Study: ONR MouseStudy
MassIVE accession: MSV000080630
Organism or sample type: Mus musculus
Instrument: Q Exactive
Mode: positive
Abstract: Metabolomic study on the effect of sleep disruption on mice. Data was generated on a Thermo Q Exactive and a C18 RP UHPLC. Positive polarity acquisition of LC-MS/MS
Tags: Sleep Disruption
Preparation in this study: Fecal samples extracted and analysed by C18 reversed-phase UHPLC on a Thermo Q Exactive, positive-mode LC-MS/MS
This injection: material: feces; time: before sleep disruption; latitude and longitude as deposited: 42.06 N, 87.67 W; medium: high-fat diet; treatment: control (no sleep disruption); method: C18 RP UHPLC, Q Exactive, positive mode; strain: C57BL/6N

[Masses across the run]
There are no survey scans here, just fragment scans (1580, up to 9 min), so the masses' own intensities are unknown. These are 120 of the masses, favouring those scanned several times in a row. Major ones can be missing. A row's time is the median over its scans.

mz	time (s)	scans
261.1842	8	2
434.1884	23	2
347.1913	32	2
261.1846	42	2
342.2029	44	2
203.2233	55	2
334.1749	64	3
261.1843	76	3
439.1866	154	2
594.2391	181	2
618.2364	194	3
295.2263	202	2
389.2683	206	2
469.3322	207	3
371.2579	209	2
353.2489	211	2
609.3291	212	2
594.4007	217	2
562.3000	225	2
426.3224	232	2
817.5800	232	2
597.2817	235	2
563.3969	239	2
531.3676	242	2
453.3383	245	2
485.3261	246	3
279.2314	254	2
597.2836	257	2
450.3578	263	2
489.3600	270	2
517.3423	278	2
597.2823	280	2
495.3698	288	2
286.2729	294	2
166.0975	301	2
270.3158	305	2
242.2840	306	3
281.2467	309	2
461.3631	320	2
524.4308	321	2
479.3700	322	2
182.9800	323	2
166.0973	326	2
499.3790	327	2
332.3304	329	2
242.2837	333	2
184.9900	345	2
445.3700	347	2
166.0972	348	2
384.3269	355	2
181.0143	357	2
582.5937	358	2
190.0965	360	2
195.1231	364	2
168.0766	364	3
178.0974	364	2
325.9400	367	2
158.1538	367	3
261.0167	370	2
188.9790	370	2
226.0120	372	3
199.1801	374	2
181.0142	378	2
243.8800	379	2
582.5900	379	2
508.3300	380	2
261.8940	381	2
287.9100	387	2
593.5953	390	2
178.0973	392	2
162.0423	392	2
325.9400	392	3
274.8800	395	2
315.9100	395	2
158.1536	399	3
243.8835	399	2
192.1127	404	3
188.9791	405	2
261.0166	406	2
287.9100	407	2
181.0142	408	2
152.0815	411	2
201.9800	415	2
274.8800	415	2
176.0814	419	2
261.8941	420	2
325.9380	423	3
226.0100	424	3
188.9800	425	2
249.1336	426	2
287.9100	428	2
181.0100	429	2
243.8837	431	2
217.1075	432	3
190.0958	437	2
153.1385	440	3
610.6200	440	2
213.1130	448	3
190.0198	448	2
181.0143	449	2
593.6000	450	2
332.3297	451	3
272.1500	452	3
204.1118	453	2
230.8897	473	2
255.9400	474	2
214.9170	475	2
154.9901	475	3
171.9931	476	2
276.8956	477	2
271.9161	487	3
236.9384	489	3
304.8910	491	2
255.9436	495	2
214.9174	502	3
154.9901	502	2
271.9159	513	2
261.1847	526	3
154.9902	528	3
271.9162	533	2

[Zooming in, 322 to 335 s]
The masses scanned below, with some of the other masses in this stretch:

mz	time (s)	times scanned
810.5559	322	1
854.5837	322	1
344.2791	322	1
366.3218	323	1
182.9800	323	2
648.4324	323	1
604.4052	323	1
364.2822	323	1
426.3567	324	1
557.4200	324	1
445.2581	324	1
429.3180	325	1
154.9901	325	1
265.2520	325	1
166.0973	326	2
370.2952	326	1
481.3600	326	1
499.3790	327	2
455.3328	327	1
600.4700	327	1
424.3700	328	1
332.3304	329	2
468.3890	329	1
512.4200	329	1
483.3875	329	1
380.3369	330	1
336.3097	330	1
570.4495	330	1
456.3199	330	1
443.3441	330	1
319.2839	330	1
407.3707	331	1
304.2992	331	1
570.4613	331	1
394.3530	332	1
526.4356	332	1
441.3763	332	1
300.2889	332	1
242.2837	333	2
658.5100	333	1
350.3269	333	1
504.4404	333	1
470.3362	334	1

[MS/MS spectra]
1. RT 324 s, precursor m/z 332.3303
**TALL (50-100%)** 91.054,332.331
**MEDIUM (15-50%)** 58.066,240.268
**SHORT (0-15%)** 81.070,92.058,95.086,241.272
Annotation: [M]+ of C23H42N; probably Benzyl-dimethyl-tetradecylammonium, CCCCCCCCCCCCCC[N+](C)(C)Cc1ccccc1 or a near isomer.
Annotated peaks: 58.066 C3H8N+; 81.070 C6H9+; 91.054 C7H7+; 95.086 C7H11+; 240.268 C16H34N+ (C7H8 lost); 332.331 C23H42N+ (precursor)

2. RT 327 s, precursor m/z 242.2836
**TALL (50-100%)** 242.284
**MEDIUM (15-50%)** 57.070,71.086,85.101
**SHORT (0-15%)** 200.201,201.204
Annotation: Composition C16H36N+; not identified further. Class: Organonitrogen compounds.
Annotated peaks: 57.070 C4H9+; 71.086 C5H11+; 85.101 C6H13+; 242.284 C16H36N+ (precursor)

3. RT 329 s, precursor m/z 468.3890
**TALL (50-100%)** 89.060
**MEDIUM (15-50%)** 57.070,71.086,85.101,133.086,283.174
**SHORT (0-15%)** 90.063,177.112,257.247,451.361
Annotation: [M+NH4]+ of C24H50O7; a weak lead is Hexaethylene glycol monododecyl ether, CCCCCCCCCCCCOCCOCCOCCOCCOCCOCCO or something close to it.
Annotated peaks: 57.070 C4H9+; 71.086 C5H11+; 85.101 C6H13+; 257.247 C16H33O2+; 283.174 C12H27O7+; 451.361 C24H51O7+ (NH3 lost)

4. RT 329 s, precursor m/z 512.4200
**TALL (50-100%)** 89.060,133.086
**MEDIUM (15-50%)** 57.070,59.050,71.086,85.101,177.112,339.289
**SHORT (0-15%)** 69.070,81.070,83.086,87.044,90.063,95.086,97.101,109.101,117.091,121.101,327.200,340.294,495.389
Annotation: By mass alone: 121.101 C9H13+, 109.101 C8H13+, 97.101 C7H13+, 95.086 C7H11+, 89.060 C4H9O2+, 87.044 C4H7O2+, 85.101 C6H13+, 83.086 C6H11+, 81.070 C6H9+, 71.086 C5H11+, 69.070 C5H9+, 59.050 C3H7O+, 57.070 C4H9+. Possible markers: 89.060 (polyethylene glycol unit). Formula: undetermined. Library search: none.

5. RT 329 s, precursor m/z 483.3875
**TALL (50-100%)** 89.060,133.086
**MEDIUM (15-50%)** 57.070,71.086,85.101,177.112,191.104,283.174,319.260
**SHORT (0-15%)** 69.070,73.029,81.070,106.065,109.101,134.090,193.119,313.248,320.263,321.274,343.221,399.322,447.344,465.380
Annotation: By mass alone: 109.101 C8H13+, 106.065 C7H8N+, 89.060 C4H9O2+, 85.101 C6H13+, 81.070 C6H9+, 73.029 C3H5O2+, 71.086 C5H11+, 69.070 C5H9+, 57.070 C4H9+. Possible markers: 89.060 (polyethylene glycol unit). Formula: undetermined. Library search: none.

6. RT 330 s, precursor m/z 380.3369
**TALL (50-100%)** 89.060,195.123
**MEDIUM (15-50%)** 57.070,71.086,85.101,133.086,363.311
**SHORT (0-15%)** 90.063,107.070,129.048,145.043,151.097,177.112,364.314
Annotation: [M+NH4]+ of C20H42O5; a weak lead is 3,6,9,12-Tetraoxatetracosan-1-ol, CCCCCCCCCCCCOCCOCCOCCOCCO or something close to it. Class: Organooxygen compounds.
Annotated peaks: 57.070 C4H9+; 71.086 C5H11+; 85.101 C6H13+; 107.070 C4H11O3+; 151.097 C6H15O4+; 195.123 C8H19O5+; 363.311 C20H43O5+ (NH3 lost)

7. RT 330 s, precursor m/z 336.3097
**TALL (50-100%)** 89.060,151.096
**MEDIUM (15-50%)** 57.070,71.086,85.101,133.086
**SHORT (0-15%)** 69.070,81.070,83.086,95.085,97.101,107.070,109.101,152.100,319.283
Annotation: [M+NH4]+ of C18H38O4; probably Triethylene Glycol Monododecyl Ether, CCCCCCCCCCCCOCCOCCOCCO or a near isomer. Class: Organooxygen compounds.
Annotated peaks: 57.070 C4H9+; 69.070 C5H9+; 71.086 C5H11+; 81.070 C6H9+; 83.086 C6H11+; 85.101 C6H13+; 95.085 C7H11+; 97.101 C7H13+; 107.070 C4H11O3+; 109.101 C8H13+; 151.096 C6H15O4+; 319.283 C18H39O4+ (NH3 lost)

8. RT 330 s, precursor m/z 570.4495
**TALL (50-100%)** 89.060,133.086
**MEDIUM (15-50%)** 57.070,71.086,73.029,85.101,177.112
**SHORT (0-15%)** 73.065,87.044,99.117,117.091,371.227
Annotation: By mass alone: 89.060 C4H9O2+, 85.101 C6H13+, 73.029 C3H5O2+, 71.086 C5H11+, 57.070 C4H9+. Possible markers: 89.060 (polyethylene glycol unit). Formula: undetermined. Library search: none.

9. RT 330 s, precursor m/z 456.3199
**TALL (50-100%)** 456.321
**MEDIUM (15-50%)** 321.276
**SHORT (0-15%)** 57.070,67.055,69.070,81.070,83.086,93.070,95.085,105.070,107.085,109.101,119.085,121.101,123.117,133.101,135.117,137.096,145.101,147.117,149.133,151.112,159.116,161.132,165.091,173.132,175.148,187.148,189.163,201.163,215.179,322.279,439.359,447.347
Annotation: By mass alone: 173.132 C13H17+, 161.132 C12H17+, 159.116 C12H15+, 149.133 C11H17+, 147.117 C11H15+, 145.101 C11H13+, 135.117 C10H15+, 133.101 C10H13+, 123.117 C9H15+, 121.101 C9H13+, 119.085 C9H11+, 109.101 C8H13+, 107.085 C8H11+, 105.070 C8H9+, 95.085 C7H11+, 93.070 C7H9+, 83.086 C6H11+, 81.070 C6H9+, 69.070 C5H9+, 67.055 C5H7+, 57.070 C4H9+. Formula: undetermined. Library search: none.

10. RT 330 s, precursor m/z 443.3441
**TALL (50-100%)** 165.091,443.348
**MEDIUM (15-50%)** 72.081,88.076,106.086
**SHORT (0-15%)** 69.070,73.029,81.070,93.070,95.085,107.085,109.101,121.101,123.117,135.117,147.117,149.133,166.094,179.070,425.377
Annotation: By mass alone: 149.133 C11H17+, 147.117 C11H15+, 135.117 C10H15+, 123.117 C9H15+, 121.101 C9H13+, 109.101 C8H13+, 107.085 C8H11+, 106.086 C4H12NO2+, 95.085 C7H11+, 93.070 C7H9+, 88.076 C4H10NO+, 81.070 C6H9+, 73.029 C3H5O2+, 72.081 C4H10N+, 69.070 C5H9+. Formula: undetermined. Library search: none.

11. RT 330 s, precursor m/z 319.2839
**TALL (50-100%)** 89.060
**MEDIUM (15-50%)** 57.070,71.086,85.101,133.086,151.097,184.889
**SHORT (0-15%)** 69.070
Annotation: Comes out with scan 7, and the two masses fit one molecule, C18H38O4, as [M+NH4]+ there and [M+H]+ here. C18H38O4, seen as [M+H]+. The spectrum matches Triethylene Glycol Monododecyl Ether, C(CCCCCCC)CCCCOCCOCCOCCO (MSI level 2). Branching and double-bond position are not determined by this spectrum.
Annotated peaks: 57.070 C4H9+; 71.086 C5H11+; 85.101 C6H13+; 151.097 C6H15O4+

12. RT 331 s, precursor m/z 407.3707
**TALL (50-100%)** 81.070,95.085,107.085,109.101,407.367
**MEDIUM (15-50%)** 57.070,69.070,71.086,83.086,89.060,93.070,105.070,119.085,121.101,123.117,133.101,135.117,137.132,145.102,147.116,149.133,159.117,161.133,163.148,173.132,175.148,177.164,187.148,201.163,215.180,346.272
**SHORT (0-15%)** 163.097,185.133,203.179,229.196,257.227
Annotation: By mass alone: 173.132 C13H17+, 163.148 C12H19+, 161.133 C12H17+, 159.117 C12H15+, 149.133 C11H17+, 147.116 C11H15+, 145.102 C11H13+, 137.132 C10H17+, 135.117 C10H15+, 133.101 C10H13+, 123.117 C9H15+, 121.101 C9H13+, 119.085 C9H11+, 109.101 C8H13+, 107.085 C8H11+, 105.070 C8H9+, 95.085 C7H11+, 93.070 C7H9+, 89.060 C4H9O2+, 83.086 C6H11+, 81.070 C6H9+, 71.086 C5H11+, 69.070 C5H9+, 57.070 C4H9+. Possible markers: 89.060 (polyethylene glycol unit). Formula: undetermined. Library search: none.

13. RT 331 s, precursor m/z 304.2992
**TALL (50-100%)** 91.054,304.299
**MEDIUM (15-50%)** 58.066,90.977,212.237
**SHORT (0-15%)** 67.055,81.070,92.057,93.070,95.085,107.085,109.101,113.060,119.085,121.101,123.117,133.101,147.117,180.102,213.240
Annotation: [M]+ of C21H38N; probably Benzododecinium, CCCCCCCCCCCC[N+](C)(C)Cc1ccccc1 or a near isomer. Class: Benzene and substituted derivatives. A better scan would help confirm this.
Annotated peaks: 58.066 C3H8N+; 67.055 C5H7+; 81.070 C6H9+; 91.054 C7H7+; 93.070 C7H9+; 95.085 C7H11+; 107.085 C8H11+; 109.101 C8H13+; 119.085 C9H11+; 121.101 C9H13+; 123.117 C9H15+; 133.101 C10H13+; 147.117 C11H15+; 212.237 C14H30N+ (C7H8 lost); 304.299 C21H38N+ (precursor)

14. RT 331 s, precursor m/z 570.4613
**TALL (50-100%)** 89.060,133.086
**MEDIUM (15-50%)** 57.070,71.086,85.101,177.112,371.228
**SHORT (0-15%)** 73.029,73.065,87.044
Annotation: [M+NH4]+ of C29H60O9; a weak lead is CCCCCCCCCCCCCOCCOCCOCCOCCOCCOCCOCCOCCO or something close to it. Class: Organooxygen compounds.
Annotated peaks: 57.070 C4H9+; 71.086 C5H11+; 73.029 C3H5O2+; 73.065 C4H9O+; 85.101 C6H13+; 87.044 C4H7O2+; 89.060 C4H9O2+; 133.086 C6H13O3+; 177.112 C8H17O4+; 371.228 C16H35O9+

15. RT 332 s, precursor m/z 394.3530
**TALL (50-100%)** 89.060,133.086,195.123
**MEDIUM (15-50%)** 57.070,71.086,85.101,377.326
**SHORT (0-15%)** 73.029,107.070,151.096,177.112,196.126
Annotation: Likely formula C21H44O5 ([M+NH4]+, ion C21H48NO5+). Class: Organooxygen compounds.
Annotated peaks: 57.070 C4H9+; 71.086 C5H11+; 73.029 C3H5O2+; 85.101 C6H13+; 107.070 C4H11O3+; 151.096 C6H15O4+; 195.123 C8H19O5+; 377.326 C21H45O5+ (NH3 lost)

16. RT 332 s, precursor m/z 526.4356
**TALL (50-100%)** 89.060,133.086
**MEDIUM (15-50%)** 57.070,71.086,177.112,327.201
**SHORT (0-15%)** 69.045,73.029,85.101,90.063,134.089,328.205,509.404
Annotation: By mass alone: 89.060 C4H9O2+, 85.101 C6H13+, 73.029 C3H5O2+, 71.086 C5H11+, 57.070 C4H9+. Possible markers: 89.060 (polyethylene glycol unit). Formula: undetermined. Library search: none.

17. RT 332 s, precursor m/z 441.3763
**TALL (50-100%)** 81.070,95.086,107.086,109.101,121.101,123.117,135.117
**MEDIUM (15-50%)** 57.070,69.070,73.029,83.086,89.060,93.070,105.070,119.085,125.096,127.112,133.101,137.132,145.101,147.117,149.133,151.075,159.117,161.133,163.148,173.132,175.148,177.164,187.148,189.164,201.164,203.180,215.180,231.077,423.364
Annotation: Neutral losses: H2O to 423.364. By mass alone: 173.132 C13H17+, 163.148 C12H19+, 161.133 C12H17+, 159.117 C12H15+, 149.133 C11H17+, 147.117 C11H15+, 145.101 C11H13+, 137.132 C10H17+, 135.117 C10H15+, 133.101 C10H13+, 123.117 C9H15+, 121.101 C9H13+, 119.085 C9H11+, 109.101 C8H13+, 107.086 C8H11+, 105.070 C8H9+, 95.086 C7H11+, 93.070 C7H9+, 89.060 C4H9O2+, 83.086 C6H11+, 81.070 C6H9+, 73.029 C3H5O2+, 69.070 C5H9+, 57.070 C4H9+. Possible markers: 89.060 (polyethylene glycol unit). Ranked ion formulas (unconfirmed): C27H53O2S+ 0.39. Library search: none.

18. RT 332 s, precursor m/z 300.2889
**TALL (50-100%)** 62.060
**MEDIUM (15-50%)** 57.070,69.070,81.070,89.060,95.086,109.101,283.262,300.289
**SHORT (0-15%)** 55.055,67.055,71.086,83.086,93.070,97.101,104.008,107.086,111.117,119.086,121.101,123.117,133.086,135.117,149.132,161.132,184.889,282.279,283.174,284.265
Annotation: N-acylethanolamine; NAE 16:0; C18H37NO2; [M+H]+.
Annotated peaks: 55.055 C4H7+; 57.070 C4H9+; 62.060 C2H8NO+; 67.055 C5H7+; 69.070 C5H9+; 71.086 C5H11+; 81.070 C6H9+; 83.086 C6H11+; 93.070 C7H9+; 95.086 C7H11+; 97.101 C7H13+; 107.086 C8H11+; 109.101 C8H13+; 111.117 C8H15+; 119.086 C9H11+; 121.101 C9H13+; 123.117 C9H15+; 135.117 C10H15+; 149.132 C11H17+; 161.132 C12H17+; 282.279 C18H36NO+ (H2O lost); 283.262 C18H35O2+ (NH3 lost); 300.289 C18H38NO2+ (precursor)

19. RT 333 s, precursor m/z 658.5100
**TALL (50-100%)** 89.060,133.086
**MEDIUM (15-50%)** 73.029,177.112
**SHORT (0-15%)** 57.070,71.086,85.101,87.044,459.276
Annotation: Likely formula C33H68O11 ([M+NH4]+, ion C33H72NO11+).
Annotated peaks: 57.070 C4H9+; 71.086 C5H11+; 73.029 C3H5O2+; 85.101 C6H13+; 87.044 C4H7O2+; 89.060 C4H9O2+; 133.086 C6H13O3+; 177.112 C8H17O4+
Ranked candidates for C33H68O11 [M+NH4]+: 23% C13-Alcohol-10-ethoxylate, CCCCCCCCCCCCCOCCOCCOCCOCCOCCOCCOCCOCCOCCOCCO; 20% CCCCCCCCCCCC(C)OCCOCCOCCOCCOCCOCCOCCOCCOCCOCCO; 5% CC(C)CCCCCCCCCCOCCOCCOCCOCCOCCOCCOCCOCCOCCOCCO; 52% none of these

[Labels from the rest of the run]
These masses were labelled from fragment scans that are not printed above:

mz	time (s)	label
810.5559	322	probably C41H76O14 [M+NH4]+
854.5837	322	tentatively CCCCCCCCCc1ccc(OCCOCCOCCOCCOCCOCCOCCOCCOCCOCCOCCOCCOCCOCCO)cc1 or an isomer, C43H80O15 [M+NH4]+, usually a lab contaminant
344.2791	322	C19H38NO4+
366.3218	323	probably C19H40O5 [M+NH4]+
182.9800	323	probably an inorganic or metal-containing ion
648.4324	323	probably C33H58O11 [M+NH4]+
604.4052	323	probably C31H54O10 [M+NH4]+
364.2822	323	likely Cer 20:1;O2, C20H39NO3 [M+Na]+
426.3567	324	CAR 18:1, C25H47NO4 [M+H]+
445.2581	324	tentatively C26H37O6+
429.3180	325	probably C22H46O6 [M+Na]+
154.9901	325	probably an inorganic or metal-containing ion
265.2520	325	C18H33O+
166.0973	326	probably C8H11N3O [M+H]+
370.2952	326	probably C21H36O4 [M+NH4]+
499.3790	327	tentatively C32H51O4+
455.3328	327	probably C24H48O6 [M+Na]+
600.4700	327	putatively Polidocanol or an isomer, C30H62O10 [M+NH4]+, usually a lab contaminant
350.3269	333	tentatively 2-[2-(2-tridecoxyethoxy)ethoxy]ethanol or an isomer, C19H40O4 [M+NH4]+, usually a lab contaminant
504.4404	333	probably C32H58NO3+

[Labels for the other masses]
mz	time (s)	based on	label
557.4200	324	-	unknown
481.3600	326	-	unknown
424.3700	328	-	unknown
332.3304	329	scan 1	likely Benzyl-dimethyl-tetradecylammonium or an isomer, C23H42N [M]+, usually a lab contaminant
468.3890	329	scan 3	tentatively Hexaethylene glycol monododecyl ether or an isomer, C24H50O7 [M+NH4]+, usually a lab contaminant
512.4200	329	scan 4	unknown
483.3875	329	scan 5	unknown
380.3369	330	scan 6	tentatively 3,6,9,12-Tetraoxatetracosan-1-ol or an isomer, C20H42O5 [M+NH4]+, usually a lab contaminant
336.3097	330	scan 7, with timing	probably [M+NH4]+ of the molecule that gives 319.2839 (putatively Triethylene Glycol Monododecyl Ether or an isomer), usually a lab contaminant
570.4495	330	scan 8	unknown
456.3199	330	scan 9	unknown
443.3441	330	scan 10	unknown
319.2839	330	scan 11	putatively Triethylene Glycol Monododecyl Ether or an isomer, C18H38O4 [M+H]+, usually a lab contaminant
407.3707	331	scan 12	unknown
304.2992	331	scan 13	likely Benzododecinium or an isomer, C21H38N [M]+, usually a lab contaminant
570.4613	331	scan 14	tentatively CCCCCCCCCCCCCOCCOCCOCCOCCOCCOCCOCCOCCO or an isomer, C29H60O9 [M+NH4]+, usually a lab contaminant
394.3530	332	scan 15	probably C21H44O5 [M+NH4]+
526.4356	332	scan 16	unknown
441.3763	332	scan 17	unknown
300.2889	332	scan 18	NAE 16:0, C18H37NO2 [M+H]+
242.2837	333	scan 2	C16H36N+
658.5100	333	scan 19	probably C33H68O11 [M+NH4]+
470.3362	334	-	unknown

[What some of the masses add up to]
- At 330 s, 2 masses probably come from one molecule, putatively Triethylene Glycol Monododecyl Ether or an isomer (C18H38O4), usually a lab contaminant: 319.2839 [M+H]+ and 336.3097 [M+NH4]+.